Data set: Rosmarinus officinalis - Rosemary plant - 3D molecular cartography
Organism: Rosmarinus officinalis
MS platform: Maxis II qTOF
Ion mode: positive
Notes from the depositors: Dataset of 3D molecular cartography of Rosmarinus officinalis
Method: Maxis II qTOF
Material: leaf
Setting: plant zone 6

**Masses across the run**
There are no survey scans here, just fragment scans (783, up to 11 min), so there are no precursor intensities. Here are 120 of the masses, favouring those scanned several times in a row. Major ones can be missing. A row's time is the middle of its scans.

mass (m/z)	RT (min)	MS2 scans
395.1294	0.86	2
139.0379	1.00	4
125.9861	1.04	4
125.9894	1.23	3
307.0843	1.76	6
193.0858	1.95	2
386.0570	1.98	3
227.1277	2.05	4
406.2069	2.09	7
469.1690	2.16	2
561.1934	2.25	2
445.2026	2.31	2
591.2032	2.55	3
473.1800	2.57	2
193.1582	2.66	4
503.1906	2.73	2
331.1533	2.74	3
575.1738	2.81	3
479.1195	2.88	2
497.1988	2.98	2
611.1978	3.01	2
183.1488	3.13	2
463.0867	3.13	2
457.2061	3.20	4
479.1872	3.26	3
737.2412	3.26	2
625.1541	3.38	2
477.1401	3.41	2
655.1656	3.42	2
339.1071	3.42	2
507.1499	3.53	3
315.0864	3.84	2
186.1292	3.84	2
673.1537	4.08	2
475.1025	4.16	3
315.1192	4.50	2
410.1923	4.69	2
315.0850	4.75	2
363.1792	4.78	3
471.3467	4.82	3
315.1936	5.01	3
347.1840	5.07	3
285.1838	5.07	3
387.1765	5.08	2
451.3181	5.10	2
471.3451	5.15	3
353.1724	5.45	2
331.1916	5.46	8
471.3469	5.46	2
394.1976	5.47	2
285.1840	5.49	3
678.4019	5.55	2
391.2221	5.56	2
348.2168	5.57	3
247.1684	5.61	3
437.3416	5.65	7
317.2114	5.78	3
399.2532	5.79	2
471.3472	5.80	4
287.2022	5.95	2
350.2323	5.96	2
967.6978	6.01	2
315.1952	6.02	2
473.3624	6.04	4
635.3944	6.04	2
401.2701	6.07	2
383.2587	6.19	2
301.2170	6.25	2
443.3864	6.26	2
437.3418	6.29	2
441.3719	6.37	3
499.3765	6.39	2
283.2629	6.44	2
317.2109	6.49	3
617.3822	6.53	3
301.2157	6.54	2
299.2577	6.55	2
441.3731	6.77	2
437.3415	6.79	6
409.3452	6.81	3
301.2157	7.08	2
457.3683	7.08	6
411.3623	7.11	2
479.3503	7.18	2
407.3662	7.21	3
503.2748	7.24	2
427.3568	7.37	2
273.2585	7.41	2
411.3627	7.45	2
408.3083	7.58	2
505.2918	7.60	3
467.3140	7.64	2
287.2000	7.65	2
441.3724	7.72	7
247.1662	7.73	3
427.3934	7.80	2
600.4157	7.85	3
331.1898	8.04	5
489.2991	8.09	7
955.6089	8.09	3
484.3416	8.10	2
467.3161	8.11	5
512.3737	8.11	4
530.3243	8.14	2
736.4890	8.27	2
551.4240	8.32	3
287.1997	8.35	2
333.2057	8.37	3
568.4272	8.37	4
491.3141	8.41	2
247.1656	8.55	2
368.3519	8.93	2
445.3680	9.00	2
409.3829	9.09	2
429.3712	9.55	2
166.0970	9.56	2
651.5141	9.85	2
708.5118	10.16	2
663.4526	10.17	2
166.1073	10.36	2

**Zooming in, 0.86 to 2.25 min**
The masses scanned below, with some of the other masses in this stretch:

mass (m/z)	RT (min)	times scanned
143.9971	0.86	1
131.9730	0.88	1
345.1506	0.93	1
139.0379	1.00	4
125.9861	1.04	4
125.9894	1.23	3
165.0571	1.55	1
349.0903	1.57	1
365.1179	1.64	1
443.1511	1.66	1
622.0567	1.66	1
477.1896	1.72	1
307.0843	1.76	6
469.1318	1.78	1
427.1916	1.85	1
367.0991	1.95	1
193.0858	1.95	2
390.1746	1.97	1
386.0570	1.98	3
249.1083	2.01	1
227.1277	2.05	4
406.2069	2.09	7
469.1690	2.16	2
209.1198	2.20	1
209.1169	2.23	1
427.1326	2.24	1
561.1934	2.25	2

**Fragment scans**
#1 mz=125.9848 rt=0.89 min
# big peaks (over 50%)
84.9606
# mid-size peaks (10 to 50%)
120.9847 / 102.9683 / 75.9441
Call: Reads as calcium adduct ion (CaC3H4NO2+). (p = 0.89)

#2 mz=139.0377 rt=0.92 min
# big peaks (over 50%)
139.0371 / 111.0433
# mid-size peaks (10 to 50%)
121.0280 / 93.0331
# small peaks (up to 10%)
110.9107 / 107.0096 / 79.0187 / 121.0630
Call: Losses from the precursor: H2O to 121.0280, CO to 111.0433, CH2O2 to 93.0331.

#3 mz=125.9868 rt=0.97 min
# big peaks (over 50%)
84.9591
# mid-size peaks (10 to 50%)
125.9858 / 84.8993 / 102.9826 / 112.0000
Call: Likely inorganic or metal-containing ion. (p = 0.80)

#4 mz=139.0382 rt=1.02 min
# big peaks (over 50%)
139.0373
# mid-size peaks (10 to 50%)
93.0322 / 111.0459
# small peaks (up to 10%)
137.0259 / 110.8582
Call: Tentative composition C7H7O3+. A better scan would help confirm this.

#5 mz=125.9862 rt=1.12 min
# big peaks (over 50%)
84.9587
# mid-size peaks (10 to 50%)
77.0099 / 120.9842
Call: Reads as calcium adduct ion (CaC3H4NO2+). A better scan would help confirm this. (p = 0.88)

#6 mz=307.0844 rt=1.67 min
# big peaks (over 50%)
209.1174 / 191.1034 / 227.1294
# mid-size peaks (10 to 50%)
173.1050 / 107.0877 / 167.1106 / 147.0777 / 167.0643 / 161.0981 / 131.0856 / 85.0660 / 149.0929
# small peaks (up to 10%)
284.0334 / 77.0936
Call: Tentative composition C12H19O7S+. A better scan would help confirm this.

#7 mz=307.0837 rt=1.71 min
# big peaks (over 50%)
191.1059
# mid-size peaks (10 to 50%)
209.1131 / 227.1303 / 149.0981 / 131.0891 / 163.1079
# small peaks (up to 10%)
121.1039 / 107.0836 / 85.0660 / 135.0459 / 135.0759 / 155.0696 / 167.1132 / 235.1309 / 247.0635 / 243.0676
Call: Tentative composition C12H19O7S+. A better scan would help confirm this. Some main peaks are unassigned, so the spectrum may be mixed.

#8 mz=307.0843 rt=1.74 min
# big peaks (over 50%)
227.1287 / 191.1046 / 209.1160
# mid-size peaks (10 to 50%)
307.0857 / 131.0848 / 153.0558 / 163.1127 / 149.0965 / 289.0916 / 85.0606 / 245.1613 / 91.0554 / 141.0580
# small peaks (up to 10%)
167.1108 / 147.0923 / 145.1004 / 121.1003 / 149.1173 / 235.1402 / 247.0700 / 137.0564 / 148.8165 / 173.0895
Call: Tentative composition C12H19O7S+. (p = 0.65).
Possible structures for C12H18O7S [M+H]+ (probability): Sulfo jasmonate, O=C(O)CC1CCC(=O)C1CC=CCCOS(=O)(=O)O: 13%; CC(C=CCC1C(=O)CCC1CC(=O)O)OS(=O)(=O)O: 4%; none of these: 83%
Fragment ions: 121.1003 C9H13+; 131.0848 C10H11+; 145.1004 C11H13+; 149.0965 C10H13O+; 209.1160 C12H17O3+; 227.1287 C12H19O4+; 307.0857 precursor

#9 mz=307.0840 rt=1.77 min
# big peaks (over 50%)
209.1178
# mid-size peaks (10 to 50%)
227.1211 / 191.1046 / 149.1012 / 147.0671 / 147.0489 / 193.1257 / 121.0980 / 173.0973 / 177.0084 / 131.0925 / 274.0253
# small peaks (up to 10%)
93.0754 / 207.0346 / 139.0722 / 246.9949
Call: Ion formula C12H19O7S+; adduct and structure open. A better scan would help confirm this.

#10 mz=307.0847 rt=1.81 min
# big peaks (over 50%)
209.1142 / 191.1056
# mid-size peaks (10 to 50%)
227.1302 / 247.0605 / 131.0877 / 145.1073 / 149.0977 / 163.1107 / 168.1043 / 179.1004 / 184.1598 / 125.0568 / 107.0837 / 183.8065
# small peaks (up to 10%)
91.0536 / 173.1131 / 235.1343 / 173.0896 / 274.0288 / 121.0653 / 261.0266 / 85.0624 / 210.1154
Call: Ion formula C12H19O7S+; adduct and structure open. A better scan would help confirm this. Some main peaks are unassigned, so the spectrum may be mixed.

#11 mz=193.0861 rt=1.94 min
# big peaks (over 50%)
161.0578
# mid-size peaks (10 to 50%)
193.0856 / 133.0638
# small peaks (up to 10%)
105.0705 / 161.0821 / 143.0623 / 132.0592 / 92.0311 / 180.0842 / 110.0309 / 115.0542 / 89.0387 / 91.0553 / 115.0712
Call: Ion formula C11H13O3+; adduct and structure open. A better scan would help confirm this. Some main peaks are unassigned, so the spectrum may be mixed.

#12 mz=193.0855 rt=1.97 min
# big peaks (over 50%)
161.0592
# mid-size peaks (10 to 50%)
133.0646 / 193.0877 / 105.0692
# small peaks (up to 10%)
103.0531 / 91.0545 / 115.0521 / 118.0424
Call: Ion formula C11H13O3+; adduct and structure open. (p = 1.00). Class: Phenols.
Fragment ions: 103.0531 C8H7+; 105.0692 C8H9+; 133.0646 C9H9O+; 161.0592 C10H9O2+; 193.0877 precursor

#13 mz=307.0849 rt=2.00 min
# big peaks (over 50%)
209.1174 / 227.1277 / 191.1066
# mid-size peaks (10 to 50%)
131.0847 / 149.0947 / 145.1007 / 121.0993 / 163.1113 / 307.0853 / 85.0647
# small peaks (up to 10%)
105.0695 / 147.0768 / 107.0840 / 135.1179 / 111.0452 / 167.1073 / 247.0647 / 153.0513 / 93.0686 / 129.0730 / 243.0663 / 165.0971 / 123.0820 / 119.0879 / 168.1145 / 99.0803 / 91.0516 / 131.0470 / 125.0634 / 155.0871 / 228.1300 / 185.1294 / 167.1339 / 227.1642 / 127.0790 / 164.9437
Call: Likely formula C12H18O7S ([M+H]+, ion C12H19O7S+). (p = 0.93).
Possible structures for C12H18O7S [M+H]+ (probability): Sulfo jasmonate, O=C(O)CC1CCC(=O)C1CC=CCCOS(=O)(=O)O: 24%; CC(C=CCC1C(=O)CCC1CC(=O)O)OS(=O)(=O)O: 4%; none of these: 72%
Fragment ions: 85.0647 C5H9O+; 105.0695 C8H9+; 129.0730 C7H13S+; 131.0847 C10H11+; 145.1007 C11H13+; 163.1113 C11H15O+; 167.1073 C10H15O2+; 209.1174 C12H17O3+; 227.1277 C12H19O4+; 247.0647 C10H15O5S+; 307.0853 precursor

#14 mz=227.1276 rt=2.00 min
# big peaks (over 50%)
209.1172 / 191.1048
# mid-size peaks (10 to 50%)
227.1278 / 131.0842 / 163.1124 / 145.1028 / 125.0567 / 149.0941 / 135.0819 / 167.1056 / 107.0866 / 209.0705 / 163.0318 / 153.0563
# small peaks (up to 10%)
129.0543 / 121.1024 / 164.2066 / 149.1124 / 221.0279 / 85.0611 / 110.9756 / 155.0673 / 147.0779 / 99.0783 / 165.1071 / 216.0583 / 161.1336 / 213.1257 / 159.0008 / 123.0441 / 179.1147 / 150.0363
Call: Ion formula C12H19O4+; adduct and structure open. A better scan would help confirm this.

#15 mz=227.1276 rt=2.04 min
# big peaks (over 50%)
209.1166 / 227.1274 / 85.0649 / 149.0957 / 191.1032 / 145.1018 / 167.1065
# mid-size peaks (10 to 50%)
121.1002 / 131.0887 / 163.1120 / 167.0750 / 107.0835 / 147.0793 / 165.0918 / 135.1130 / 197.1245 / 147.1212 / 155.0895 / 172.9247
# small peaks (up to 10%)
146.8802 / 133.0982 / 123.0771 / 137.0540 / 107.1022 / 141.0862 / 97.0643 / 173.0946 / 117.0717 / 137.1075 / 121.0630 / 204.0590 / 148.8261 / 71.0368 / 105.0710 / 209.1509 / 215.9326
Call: Tentatively 12-hydroxyjasmonic acid, O=C(O)CC1CCC(=O)C1CC=CCCO or a related isomer (C12H18O4, [M+H]+). (p = 0.69).
Possible structures for C12H18O4 [M+H]+ (probability): 12-hydroxyjasmonic acid, O=C(O)CC1CCC(=O)C1CC=CCCO: 22%; 4'-hydroxyjasmonic acid, CC(O)C=CCC1C(=O)CCC1CC(=O)O: 3%; none of these: 75%
Fragment ions: 85.0649 C5H9O+; 97.0643 C6H9O+; 121.1002 C9H13+; 145.1018 C11H13+; 147.0793 C10H11O+; 149.0957 C10H13O+; 163.1120 C11H15O+; 165.0918 C10H13O2+; 167.1065 C10H15O2+; 209.1166 C12H17O3+; 227.1274 precursor

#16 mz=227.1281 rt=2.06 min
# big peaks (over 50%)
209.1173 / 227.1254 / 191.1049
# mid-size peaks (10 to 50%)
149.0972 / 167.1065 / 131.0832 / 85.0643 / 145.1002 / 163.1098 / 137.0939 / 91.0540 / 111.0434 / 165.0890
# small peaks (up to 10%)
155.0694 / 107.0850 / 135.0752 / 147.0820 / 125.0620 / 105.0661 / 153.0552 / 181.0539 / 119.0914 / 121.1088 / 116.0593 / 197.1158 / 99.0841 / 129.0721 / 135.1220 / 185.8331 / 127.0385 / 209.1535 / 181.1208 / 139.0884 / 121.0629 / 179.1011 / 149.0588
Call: Losses from the precursor: H2O to 209.1173, C2H4O2 to 167.1065. Fragments with one fitting formula: 153.0552 C8H9O3+, 107.0850 C8H11+, 91.0540 C7H7+.

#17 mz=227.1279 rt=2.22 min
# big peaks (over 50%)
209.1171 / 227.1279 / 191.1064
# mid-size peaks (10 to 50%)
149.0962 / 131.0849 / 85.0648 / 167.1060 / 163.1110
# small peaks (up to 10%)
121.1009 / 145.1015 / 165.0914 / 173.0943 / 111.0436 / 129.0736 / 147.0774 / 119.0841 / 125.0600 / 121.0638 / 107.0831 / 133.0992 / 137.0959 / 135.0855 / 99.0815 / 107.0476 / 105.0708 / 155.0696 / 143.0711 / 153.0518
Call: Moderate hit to 12-hydroxyjasmonic acid, C(C(=O)O)C1CCC(=O)C1CC=CCCO; C12H18O4 as [M+H]+. The formula is firmer than the structure. (Lipids and lipid-like molecules > Fatty Acyls).
Fragment ions: 85.0648 C5H9O+; 111.0436 C6H7O2+; 125.0600 C7H9O2+; 131.0849 C10H11+; 137.0959 C9H13O+; 145.1015 C11H13+; 149.0962 C10H13O+; 163.1110 C11H15O+; 165.0914 C10H13O2+; 167.1060 C10H15O2+; 191.1064 C12H15O2+; 209.1171 C12H17O3+; 227.1279 precursor

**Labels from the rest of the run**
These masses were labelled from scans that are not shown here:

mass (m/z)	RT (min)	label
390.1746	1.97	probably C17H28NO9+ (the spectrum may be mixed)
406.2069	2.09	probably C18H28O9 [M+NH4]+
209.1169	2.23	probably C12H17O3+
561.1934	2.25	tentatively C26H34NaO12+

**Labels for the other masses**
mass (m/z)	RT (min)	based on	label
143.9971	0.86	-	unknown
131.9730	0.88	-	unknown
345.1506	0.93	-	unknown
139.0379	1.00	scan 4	tentatively C7H7O3+
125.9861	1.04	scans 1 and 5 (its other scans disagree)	probably a calcium adduct ion
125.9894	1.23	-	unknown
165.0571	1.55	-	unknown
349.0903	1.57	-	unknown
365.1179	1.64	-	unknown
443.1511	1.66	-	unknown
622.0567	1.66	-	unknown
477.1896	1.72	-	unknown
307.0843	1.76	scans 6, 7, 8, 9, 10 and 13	probably C12H18O7S [M+H]+
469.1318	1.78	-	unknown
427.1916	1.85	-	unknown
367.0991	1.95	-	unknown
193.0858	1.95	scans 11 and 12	probably C11H13O3+ (the spectrum may be mixed)
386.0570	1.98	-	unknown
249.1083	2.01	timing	probably [M+Na]+ of the molecule that gives 227.1277 (tentatively 12-hydroxyjasmonic acid or an isomer)
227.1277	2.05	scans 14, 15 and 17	tentatively 12-hydroxyjasmonic acid or an isomer, C12H18O4 [M+H]+
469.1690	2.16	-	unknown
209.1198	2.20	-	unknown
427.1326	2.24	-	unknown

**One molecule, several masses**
- At 2.05 min, 2 masses probably come from one molecule, tentatively 12-hydroxyjasmonic acid or an isomer (C12H18O4): 227.1277 [M+H]+ and 249.1083 [M+Na]+.